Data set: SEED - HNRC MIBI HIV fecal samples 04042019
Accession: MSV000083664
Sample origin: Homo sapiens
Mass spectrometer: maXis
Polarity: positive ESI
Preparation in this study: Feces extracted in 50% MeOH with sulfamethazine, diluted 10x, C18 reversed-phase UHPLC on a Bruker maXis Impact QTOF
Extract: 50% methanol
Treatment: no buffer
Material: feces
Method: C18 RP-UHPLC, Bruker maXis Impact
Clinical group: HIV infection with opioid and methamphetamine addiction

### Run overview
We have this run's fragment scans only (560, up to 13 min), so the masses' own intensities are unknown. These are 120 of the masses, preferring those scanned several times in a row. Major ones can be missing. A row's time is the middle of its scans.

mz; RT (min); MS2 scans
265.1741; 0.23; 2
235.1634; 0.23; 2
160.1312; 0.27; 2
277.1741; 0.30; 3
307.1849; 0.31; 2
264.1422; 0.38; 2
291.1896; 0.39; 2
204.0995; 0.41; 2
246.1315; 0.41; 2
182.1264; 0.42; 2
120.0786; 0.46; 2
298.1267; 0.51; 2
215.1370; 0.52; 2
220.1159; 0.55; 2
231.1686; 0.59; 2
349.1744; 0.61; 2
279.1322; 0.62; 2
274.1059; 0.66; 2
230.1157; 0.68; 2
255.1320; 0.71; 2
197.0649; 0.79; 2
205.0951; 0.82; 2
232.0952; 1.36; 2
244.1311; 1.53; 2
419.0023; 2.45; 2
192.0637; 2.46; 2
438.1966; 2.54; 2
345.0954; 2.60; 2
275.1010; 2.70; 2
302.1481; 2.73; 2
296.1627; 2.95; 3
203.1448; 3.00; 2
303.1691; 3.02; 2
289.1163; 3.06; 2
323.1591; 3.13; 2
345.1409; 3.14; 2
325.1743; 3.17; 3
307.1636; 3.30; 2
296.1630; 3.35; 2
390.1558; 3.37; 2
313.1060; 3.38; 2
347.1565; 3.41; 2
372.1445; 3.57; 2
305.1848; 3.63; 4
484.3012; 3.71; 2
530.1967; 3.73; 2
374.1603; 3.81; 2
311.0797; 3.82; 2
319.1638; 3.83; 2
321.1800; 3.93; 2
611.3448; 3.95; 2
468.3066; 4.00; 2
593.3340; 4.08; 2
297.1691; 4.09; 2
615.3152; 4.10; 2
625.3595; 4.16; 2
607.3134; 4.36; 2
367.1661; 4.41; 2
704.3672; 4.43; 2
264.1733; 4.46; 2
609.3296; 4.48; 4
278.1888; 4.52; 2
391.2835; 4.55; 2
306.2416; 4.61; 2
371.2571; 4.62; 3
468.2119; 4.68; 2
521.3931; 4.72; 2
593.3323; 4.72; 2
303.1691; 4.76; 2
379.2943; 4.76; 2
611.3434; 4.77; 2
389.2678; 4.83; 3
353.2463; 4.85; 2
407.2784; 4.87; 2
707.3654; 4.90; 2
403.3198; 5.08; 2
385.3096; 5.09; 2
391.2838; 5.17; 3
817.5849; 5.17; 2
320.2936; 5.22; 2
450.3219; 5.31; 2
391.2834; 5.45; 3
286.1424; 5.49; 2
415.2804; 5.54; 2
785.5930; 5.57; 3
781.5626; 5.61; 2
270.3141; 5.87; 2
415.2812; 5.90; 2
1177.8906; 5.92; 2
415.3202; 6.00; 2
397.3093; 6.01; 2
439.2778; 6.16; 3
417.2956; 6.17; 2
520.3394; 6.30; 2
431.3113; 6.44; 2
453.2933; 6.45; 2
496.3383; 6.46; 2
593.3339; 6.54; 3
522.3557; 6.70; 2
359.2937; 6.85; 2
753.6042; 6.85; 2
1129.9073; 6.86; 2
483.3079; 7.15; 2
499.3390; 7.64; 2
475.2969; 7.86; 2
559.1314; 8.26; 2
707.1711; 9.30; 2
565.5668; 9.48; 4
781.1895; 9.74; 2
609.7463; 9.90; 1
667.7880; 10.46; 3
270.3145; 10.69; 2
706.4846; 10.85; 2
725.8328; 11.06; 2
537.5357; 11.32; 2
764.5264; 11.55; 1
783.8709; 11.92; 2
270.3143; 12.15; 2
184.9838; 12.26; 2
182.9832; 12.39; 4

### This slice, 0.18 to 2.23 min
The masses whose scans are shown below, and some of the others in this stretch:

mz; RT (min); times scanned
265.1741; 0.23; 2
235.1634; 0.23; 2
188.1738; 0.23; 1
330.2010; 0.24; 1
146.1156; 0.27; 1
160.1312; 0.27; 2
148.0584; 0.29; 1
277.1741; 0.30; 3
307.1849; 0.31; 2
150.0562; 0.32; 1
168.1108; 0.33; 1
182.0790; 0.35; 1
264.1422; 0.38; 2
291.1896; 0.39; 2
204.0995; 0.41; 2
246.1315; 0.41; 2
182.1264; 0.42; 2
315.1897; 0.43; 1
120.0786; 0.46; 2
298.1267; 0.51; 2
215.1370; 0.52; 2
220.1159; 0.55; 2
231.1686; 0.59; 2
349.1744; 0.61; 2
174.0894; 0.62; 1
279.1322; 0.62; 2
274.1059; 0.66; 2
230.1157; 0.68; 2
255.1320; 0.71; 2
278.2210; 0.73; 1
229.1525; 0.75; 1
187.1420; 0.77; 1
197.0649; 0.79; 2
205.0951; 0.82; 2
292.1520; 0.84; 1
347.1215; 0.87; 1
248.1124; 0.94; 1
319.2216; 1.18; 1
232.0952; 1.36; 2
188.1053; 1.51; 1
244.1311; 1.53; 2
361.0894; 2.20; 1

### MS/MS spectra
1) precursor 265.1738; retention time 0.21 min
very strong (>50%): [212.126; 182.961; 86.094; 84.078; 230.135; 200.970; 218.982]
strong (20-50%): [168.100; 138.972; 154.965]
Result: Best ion formula, uncertain: C11H25N2O5+. A better scan would help confirm this. Much of the strong signal is not assigned to this ion.

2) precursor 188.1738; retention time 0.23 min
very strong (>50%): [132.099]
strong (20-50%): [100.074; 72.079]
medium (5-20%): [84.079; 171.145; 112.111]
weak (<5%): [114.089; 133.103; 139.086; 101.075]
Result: The ion is C9H22N3O+. Much of the strong signal is not assigned to this ion.

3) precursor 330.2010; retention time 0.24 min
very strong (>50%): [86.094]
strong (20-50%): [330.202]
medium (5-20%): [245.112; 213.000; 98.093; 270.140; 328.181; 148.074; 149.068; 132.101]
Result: Fragments with one fitting formula: 132.101 C6H14NO2+, 86.094 C5H12N+. Often a marker: 86.094 (leucine or isoleucine immonium); isomers are possible. Tentative formulas, best first: C15H28N3O5+ 0.17. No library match.

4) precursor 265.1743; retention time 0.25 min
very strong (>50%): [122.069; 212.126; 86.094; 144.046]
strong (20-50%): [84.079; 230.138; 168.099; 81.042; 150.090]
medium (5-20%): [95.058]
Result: Likely formula C11H24N2O5 ([M+H]+, ion C11H25N2O5+).
Assigned peaks:
84.079 C5H10N+ loss of C6H15NO5
86.094 C5H12N+ loss of C6H13NO5
150.090 C9H12NO+
168.099 C9H14NO2+
212.126 C11H18NO3+ loss of 2 H2O + NH3
230.138 C11H20NO4+ loss of H2O + NH3
Possible structures for C11H24N2O5 [M+H]+ (probability):
NCCCCCNC(C=O)C(O)C(O)C(O)CO (in silico) (5%)
NCCCCCNCC(=O)C(O)C(O)C(O)CO (in silico) (4%)
NCCCCCNC1C(O)OC(CO)C(O)C1O (in silico) (3%)
none of these (88%)

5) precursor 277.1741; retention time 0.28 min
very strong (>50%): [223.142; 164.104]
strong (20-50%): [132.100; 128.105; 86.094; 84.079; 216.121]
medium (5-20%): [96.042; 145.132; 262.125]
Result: Likely formula C12H24N2O5 ([M+H]+, ion C12H25N2O5+).
Assigned peaks:
84.079 C5H10N+ loss of C7H15NO5
96.042 C5H6NO+
128.105 C7H14NO+ loss of C5H11NO4
132.100 C6H14NO2+ loss of C6H11NO3
145.132 C7H17N2O+ loss of C5H8O4
164.104 C10H14NO+
216.121 C10H18NO4+ loss of C2H7NO
223.142 C12H19N2O2+ loss of 3 H2O
Possible structures for C12H24N2O5 [M+H]+ (probability):
CC(=O)NCCCCCNCC(=O)C(O)C(O)CO (in silico) (14%)
CC(=O)NCCCCCNCC1(O)OCC(O)C1O (in silico) (4%)
CC(=O)NCCCCCNCC1OC(O)C(O)C1O (in silico) (3%)
none of these (79%)

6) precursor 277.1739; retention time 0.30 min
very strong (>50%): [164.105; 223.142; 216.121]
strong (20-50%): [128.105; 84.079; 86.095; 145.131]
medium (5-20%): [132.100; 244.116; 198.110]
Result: Likely formula C12H24N2O5 ([M+H]+, ion C12H25N2O5+).
Assigned peaks:
84.079 C5H10N+ loss of C7H15NO5
86.095 C5H12N+ loss of C7H13NO5
128.105 C7H14NO+ loss of C5H11NO4
132.100 C6H14NO2+ loss of C6H11NO3
145.131 C7H17N2O+ loss of C5H8O4
164.105 C10H14NO+
198.110 C10H16NO3+
216.121 C10H18NO4+ loss of C2H7NO
223.142 C12H19N2O2+ loss of 3 H2O
Possible structures for C12H24N2O5 [M+H]+ (probability):
CC(=O)NCCCCCNCC(=O)C(O)C(O)CO (in silico) (14%)
CC(=O)NCCCCCNCC1(O)OCC(O)C1O (in silico) (4%)
CC(=O)NCCCCCNCC1OC(O)C(O)C1O (in silico) (3%)
none of these (79%)

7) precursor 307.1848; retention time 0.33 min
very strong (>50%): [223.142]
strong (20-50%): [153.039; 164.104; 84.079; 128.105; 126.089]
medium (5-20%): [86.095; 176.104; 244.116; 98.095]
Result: Likely formula C13H26N2O6 ([M+H]+, ion C13H27N2O6+).
Assigned peaks:
84.079 C5H10N+
86.095 C5H12N+
98.095 C6H12N+
126.089 C7H12NO+ loss of C6H15NO5
128.105 C7H14NO+ loss of C6H13NO5
164.104 C10H14NO+
176.104 C11H14NO+
223.142 C12H19N2O2+
244.116 C11H18NO5+
Possible structures for C13H26N2O6 [M+H]+ (probability):
CC(=O)NCCCCCNCC(=O)C(O)C(O)C(O)CO (in silico) (17%)
CC(=O)NCCCCCNC(C=O)C(O)C(O)C(O)CO (in silico) (6%)
none of these (77%)

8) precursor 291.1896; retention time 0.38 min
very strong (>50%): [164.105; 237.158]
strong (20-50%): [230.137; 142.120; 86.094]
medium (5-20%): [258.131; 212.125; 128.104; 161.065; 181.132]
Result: Precursor loses 3 H2O to 237.158. Fragments with one fitting formula: 86.094 C5H12N+. Often a marker: 86.094 (leucine or isoleucine immonium); isomers are possible. Tentative formulas, best first: C13H27N2O5+ 0.32. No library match.

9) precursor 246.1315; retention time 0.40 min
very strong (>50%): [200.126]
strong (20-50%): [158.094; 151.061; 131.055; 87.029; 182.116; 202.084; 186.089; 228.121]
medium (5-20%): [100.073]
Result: Best ion formula, uncertain: C11H20NO5+. A better scan would help confirm this.
Assigned peaks:
182.116 C10H16NO2+ loss of CH2O2 + H2O
200.126 C10H18NO3+ loss of CH2O2
228.121 C11H18NO4+ loss of H2O

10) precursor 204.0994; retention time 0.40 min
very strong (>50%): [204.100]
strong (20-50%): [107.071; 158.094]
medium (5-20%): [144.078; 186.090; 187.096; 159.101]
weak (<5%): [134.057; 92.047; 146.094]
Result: The ion is C12H14NO2+.
Assigned peaks:
92.047 C6H6N+ loss of C6H8O2
144.078 C10H10N+ loss of C2H4O2
146.094 C10H12N+ loss of C2H2O2
158.094 C11H12N+ loss of CH2O2
186.090 C12H12NO+ loss of H2O
204.100 C12H14NO2+ (precursor)
Possible structures for C12H13NO2 [M+H]+ (probability):
Cc1ccc(Cc2ccc(CO)o2)cn1 (in silico) (11%)
none of these (89%)

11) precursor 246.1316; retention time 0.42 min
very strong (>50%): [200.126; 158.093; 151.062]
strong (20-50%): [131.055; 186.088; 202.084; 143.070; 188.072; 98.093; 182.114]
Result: Best ion formula, uncertain: C11H20NO5+. A better scan would help confirm this.
Assigned peaks:
200.126 C10H18NO3+ loss of CH2O2

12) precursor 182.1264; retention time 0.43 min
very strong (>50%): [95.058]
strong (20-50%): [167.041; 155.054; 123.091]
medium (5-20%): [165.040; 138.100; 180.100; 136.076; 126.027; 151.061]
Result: Fragments with one fitting formula: 123.091 C7H11N2+. No confident formula. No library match.

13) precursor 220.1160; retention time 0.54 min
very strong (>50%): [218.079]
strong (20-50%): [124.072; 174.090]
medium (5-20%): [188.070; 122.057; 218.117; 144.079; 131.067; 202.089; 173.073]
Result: Best ion formula, uncertain: C9H18NO5+. A better scan would help confirm this. Much of the strong signal is not assigned to this ion.

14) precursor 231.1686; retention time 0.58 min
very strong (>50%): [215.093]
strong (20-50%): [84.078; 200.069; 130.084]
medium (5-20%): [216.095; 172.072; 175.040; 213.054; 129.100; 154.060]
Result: The ion is C11H23N2O3+. A better scan would help confirm this. Much of the strong signal is not assigned to this ion.

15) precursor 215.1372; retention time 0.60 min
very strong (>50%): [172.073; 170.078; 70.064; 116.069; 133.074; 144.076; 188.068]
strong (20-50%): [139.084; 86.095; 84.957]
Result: Likely formula C10H18N2O3 ([M+H]+, ion C10H19N2O3+). A better scan would help confirm this.
Assigned peaks:
70.064 C4H8N+ loss of C6H11NO3
86.095 C5H12N+ loss of C5H7NO3
116.069 C5H10NO2+ loss of C5H9NO
133.074 C8H9N2+
139.084 C7H11N2O+ loss of C3H8O2
170.078 C8H12NO3+ loss of C2H7N
Possible structures for C10H18N2O3 [M+H]+ (probability):
Valylproline, CC(C)C(N)C(=O)N1CCCC1C(=O)O (46%)
none of these (54%)

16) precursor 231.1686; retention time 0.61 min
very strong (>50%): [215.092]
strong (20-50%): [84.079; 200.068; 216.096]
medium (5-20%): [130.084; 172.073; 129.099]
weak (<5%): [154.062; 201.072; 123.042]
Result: The ion is C11H23N2O3+. A better scan would help confirm this. Much of the strong signal is not assigned to this ion.

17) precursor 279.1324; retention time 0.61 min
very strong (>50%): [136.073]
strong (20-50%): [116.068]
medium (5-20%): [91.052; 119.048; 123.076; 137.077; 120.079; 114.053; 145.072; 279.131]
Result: [M+H]+ of C14H18N2O4; a weak lead is tyrosyl-proline, NC(Cc1ccc(O)cc1)C(=O)N1CCCC1C(=O)O or something close to it.
Assigned peaks:
91.052 C7H7+ loss of C7H12N2O4
114.053 C5H8NO2+ loss of C9H11NO2
119.048 C8H7O+ loss of C6H12N2O3
120.079 C8H10N+ loss of C6H9NO4
123.076 C3H11N2O3+ loss of C11H8O
136.073 C8H10NO+ loss of C6H9NO3
279.131 C14H19N2O4+ (precursor)

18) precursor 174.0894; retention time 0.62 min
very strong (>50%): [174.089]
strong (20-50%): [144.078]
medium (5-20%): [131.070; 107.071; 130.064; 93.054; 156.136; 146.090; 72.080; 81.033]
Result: The ion is C11H12NO+.
Assigned peaks:
81.033 C5H5O+ loss of C6H7N
130.064 C9H8N+ loss of C2H4O
144.078 C10H10N+ loss of CH2O
174.089 C11H12NO+ (precursor)
Possible structures (probability):
C[n+]1cccc(Cc2ccco2)c1 as [M]+ (in silico) (6%)
5-(furan-2-ylmethyl)-2-methylpyridine, Cc1ccc(Cc2ccco2)cn1 as [M+H]+ (4%)
none of these (90%)

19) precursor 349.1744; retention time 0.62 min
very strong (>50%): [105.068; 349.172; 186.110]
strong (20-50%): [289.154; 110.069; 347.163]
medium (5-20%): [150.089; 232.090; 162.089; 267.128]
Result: Best ion formula, uncertain: C18H25N2O5+. A better scan would help confirm this.
Assigned peaks:
105.068 C8H9+
150.089 C9H12NO+ loss of C9H13NO4
162.089 C10H12NO+ loss of C8H13NO4
186.110 C9H16NO3+ loss of C9H9NO2
289.154 C16H21N2O3+ loss of C2H4O2
349.172 C18H25N2O5+ (precursor)

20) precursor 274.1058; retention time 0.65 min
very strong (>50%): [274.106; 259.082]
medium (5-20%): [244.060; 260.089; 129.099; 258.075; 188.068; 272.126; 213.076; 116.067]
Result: Likely formula C15H15NO4 ([M+H]+, ion C15H16NO4+).
Assigned peaks:
188.068 C11H10NO2+ loss of C4H6O2
244.060 C13H10NO4+ loss of C2H6
258.075 C14H12NO4+ loss of CH4
260.089 C14H14NO4+ loss of CH2
274.106 C15H16NO4+ (precursor)

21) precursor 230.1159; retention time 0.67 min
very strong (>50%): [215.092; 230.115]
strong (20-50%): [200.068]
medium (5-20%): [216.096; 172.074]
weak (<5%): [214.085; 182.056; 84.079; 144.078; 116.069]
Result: Likely formula C14H15NO2 ([M+H]+, ion C14H16NO2+).
Assigned peaks:
172.074 C11H10NO+ loss of C3H6O
200.068 C12H10NO2+ loss of C2H6
214.085 C13H12NO2+ loss of CH4
230.115 C14H16NO2+ (precursor)

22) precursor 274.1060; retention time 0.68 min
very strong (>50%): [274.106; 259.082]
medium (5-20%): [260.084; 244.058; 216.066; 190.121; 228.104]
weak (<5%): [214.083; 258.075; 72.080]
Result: Likely formula C15H15NO4 ([M+H]+, ion C15H16NO4+).
Assigned peaks:
72.080 C4H10N+
190.121 C12H16NO+ loss of C3O3
214.083 C13H12NO2+ loss of C2H4O2
244.058 C13H10NO4+ loss of C2H6
258.075 C14H12NO4+ loss of CH4
274.106 C15H16NO4+ (precursor)

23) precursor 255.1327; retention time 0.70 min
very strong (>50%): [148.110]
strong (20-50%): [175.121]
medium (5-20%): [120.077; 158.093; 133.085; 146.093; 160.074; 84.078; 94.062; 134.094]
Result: Likely formula C12H18N2O4 ([M+H]+, ion C12H19N2O4+).
Assigned peaks:
133.085 C6H13O3+ loss of C6H6N2O
134.094 C9H12N+ loss of C3H7NO4
148.110 C10H14N+ loss of C2H5NO4
160.074 C10H10NO+
175.121 C11H15N2+ loss of CH4O4

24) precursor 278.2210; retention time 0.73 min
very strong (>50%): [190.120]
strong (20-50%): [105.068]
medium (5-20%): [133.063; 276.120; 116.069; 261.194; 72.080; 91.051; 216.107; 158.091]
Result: Likely formula C16H27N3O ([M+H]+, ion C16H28N3O+).
Assigned peaks:
72.080 C4H10N+
105.068 C8H9+ loss of C8H19N3O
133.063 C9H9O+ loss of C7H19N3
190.120 C12H16NO+ loss of C4H12N2
261.194 C16H25N2O+ loss of NH3
Possible structures for C16H27N3O [M+H]+ (probability):
NCCCCNCCCNC(=O)CCc1ccccc1 (in silico) (9%)
CCc1ccc(C(=O)NCCCNCCCCN)cc1 (in silico) (8%)
Cc1ccc(C)c(C(=O)NCCCNCCCCN)c1 (in silico) (3%)
none of these (80%)

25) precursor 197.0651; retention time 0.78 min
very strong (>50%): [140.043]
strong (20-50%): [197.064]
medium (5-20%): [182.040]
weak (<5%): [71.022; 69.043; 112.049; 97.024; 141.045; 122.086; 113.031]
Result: [M+H]+ of 1,7-dimethyluric acid (C7H8N4O3); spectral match. Cn1c(=O)[nH]c2[nH]c(=O)n(C)c2c1=O A positional isomer or stereoisomer could give the same spectrum.
Assigned peaks:
69.043 C3H5N2+ loss of C4H4N2O3
71.022 C2H3N2O+ loss of C5H6N2O2
112.049 C4H6N3O+ loss of C3H3NO2
140.043 C5H6N3O2+ loss of C2H3NO
197.064 C7H9N4O3+ (precursor)

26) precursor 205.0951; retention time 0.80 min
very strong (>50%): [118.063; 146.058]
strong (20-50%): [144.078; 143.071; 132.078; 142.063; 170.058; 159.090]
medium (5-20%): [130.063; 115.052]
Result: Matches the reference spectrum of Tryptophan. Formula C11H12N2O2, ion [M+H]+, structure NC(Cc1c[nH]c2ccccc12)C(=O)O. Regioisomers cannot be ruled out by MS2.
Assigned peaks:
115.052 C9H7+ loss of C2H6N2O2
118.063 C8H8N+ from *c1c[nH]c2ccccc12
130.063 C9H8N+ indolylmethyl (quinolinium)
132.078 C9H10N+ from *Cc1c[nH]c2ccccc12
142.063 C10H8N+ loss of CH5NO2
144.078 C10H10N+ loss of CH3NO2
146.058 C9H8NO+ loss of C2H5NO
159.090 C10H11N2+ tryptophan immonium
170.058 C11H8NO+ loss of H2O + NH3

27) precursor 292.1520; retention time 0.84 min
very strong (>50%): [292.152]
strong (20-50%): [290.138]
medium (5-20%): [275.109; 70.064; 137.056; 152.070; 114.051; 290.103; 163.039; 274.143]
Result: Fragments with one fitting formula: 70.064 C4H8N+. Often a marker: 70.064 (proline immonium); isomers are possible. No confident formula. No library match.

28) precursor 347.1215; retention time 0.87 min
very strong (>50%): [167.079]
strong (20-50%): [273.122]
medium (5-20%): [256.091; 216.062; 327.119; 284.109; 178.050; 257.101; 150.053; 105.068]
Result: Likely formula C17H18N2O6 ([M+H]+, ion C17H19N2O6+). A better scan would help confirm this.
Assigned peaks:
105.068 C8H9+
150.053 C8H8NO2+ loss of C9H11NO4
167.079 C8H11N2O2+ loss of C9H8O4
216.062 C12H10NO3+ loss of C5H9NO3
273.122 C15H17N2O3+ loss of C2H2O3

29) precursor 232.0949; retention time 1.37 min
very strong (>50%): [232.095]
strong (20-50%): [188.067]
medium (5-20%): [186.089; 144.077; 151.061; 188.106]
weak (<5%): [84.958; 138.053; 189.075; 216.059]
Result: The ion is C13H14NO3+.
Assigned peaks:
138.053 C7H8NO2+ loss of C6H6O
186.089 C12H12NO+ loss of CH2O2
188.067 C11H10NO2+ loss of C2H4O
188.106 C12H14NO+ loss of CO2
232.095 C13H14NO3+ (precursor)

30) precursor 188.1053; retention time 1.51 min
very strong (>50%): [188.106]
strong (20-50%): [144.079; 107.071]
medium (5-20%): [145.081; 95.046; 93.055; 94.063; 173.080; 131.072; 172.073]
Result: The ion is C12H14NO+.
Assigned peaks:
94.063 C6H8N+ loss of C6H6O
144.079 C10H10N+ loss of C2H4O
172.073 C11H10NO+ loss of CH4
188.106 C12H14NO+ (precursor)

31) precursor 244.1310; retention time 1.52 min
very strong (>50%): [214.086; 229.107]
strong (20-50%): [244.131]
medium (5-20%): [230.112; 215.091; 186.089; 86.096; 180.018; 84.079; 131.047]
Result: Likely formula C15H17NO2 ([M+H]+, ion C15H18NO2+).
Assigned peaks:
84.079 C5H10N+ loss of C10H8O2
86.096 C5H12N+ loss of C10H6O2
131.047 C9H7O+ loss of C6H11NO
186.089 C12H12NO+ loss of C3H6O
214.086 C13H12NO2+ loss of C2H6
244.131 C15H18NO2+ (precursor)
Possible structures for C15H17NO2 [M+H]+ (probability):
5,8-dimethoxy-1,2,3,4-tetrahydroacridine, COc1ccc(OC)c2nc3c(cc12)CCCC3 (13%)
none of these (87%)

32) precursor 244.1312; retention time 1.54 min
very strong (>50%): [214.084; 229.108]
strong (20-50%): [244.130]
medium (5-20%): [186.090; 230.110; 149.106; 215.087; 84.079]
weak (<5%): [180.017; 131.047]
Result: Likely formula C15H17NO2 ([M+H]+, ion C15H18NO2+).
Assigned peaks:
84.079 C5H10N+ loss of C10H8O2
131.047 C9H7O+ loss of C6H11NO
186.090 C12H12NO+ loss of C3H6O
214.084 C13H12NO2+ loss of C2H6
244.130 C15H18NO2+ (precursor)
Possible structures for C15H17NO2 [M+H]+ (probability):
5,8-dimethoxy-1,2,3,4-tetrahydroacridine, COc1ccc(OC)c2nc3c(cc12)CCCC3 (13%)
none of these (87%)

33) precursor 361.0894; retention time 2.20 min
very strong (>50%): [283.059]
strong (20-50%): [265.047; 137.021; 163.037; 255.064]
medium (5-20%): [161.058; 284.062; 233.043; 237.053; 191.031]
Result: Likely formula C18H16O8 ([M+H]+, ion C18H17O8+).
Assigned peaks:
137.021 C7H5O3+
161.058 C10H9O2+
163.037 C9H7O3+ loss of C9H10O5
191.031 C10H7O4+ loss of C8H10O4
233.043 C12H9O5+ loss of C6H8O3
237.053 C15H9O3+ loss of C3H8O5
255.064 C15H11O4+ loss of C3H6O4
265.047 C16H9O4+
283.059 C16H11O5+ loss of C2H6O3
Possible structures for C18H16O8 [M+H]+ (probability):
O=C(O)C1C(c2ccc(O)c(O)c2)C(C(=O)O)C1c1ccc(O)c(O)c1 (7%)
O=C(O)CC(C(=Cc1ccc(O)c(O)c1)C(=O)O)c1ccc(O)c(O)c1 (in silico) (3%)
none of these (90%)

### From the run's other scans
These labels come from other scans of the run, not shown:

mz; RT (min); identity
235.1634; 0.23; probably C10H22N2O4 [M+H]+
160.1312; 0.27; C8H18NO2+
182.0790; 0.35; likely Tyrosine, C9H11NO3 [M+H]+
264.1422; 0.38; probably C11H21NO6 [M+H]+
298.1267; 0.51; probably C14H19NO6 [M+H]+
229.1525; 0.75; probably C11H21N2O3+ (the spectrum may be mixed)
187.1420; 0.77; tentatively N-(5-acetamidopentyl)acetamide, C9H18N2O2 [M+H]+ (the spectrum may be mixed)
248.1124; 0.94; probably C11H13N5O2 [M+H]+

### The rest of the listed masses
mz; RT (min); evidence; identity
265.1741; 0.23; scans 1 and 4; probably C11H24N2O5 [M+H]+
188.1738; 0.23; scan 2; probably C9H22N3O+ (the spectrum may be mixed)
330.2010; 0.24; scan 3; unlabelled
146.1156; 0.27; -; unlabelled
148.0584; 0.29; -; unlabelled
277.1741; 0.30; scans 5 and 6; probably C12H24N2O5 [M+H]+
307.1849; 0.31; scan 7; probably C13H26N2O6 [M+H]+
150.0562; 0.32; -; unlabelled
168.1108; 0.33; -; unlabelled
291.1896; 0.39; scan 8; unlabelled
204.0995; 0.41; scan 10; C12H14NO2+
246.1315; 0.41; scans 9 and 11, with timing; probably [M+H-H2O]+ of the molecule that gives 264.1422 (C11H21NO6)
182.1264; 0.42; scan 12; unlabelled
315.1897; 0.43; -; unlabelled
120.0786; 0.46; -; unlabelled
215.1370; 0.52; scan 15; probably C10H18N2O3 [M+H]+
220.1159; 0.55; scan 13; tentatively C9H18NO5+ (the spectrum may be mixed)
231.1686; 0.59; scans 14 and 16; probably C11H23N2O3+ (the spectrum may be mixed)
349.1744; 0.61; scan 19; tentatively C18H25N2O5+
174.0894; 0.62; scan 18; C11H12NO+
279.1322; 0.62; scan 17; tentatively tyrosyl-proline or an isomer, C14H18N2O4 [M+H]+
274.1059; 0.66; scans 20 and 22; probably C15H15NO4 [M+H]+
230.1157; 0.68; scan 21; probably C14H15NO2 [M+H]+
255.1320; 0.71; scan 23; probably C12H18N2O4 [M+H]+
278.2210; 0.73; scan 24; probably C16H27N3O [M+H]+
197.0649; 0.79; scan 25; putatively 1,7-dimethyluric acid, C7H8N4O3 [M+H]+
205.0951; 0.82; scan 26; putatively Tryptophan, C11H12N2O2 [M+H]+
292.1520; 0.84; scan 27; unlabelled
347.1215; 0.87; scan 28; probably C17H18N2O6 [M+H]+
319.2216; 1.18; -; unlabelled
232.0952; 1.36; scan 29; C13H14NO3+
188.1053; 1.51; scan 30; C12H14NO+
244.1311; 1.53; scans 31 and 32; probably C15H17NO2 [M+H]+
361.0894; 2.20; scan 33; probably C18H16O8 [M+H]+

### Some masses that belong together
- At 0.38 min, 2 masses probably come from one molecule, C11H21NO6: 264.1422 [M+H]+ and 246.1315 [M+H-H2O]+.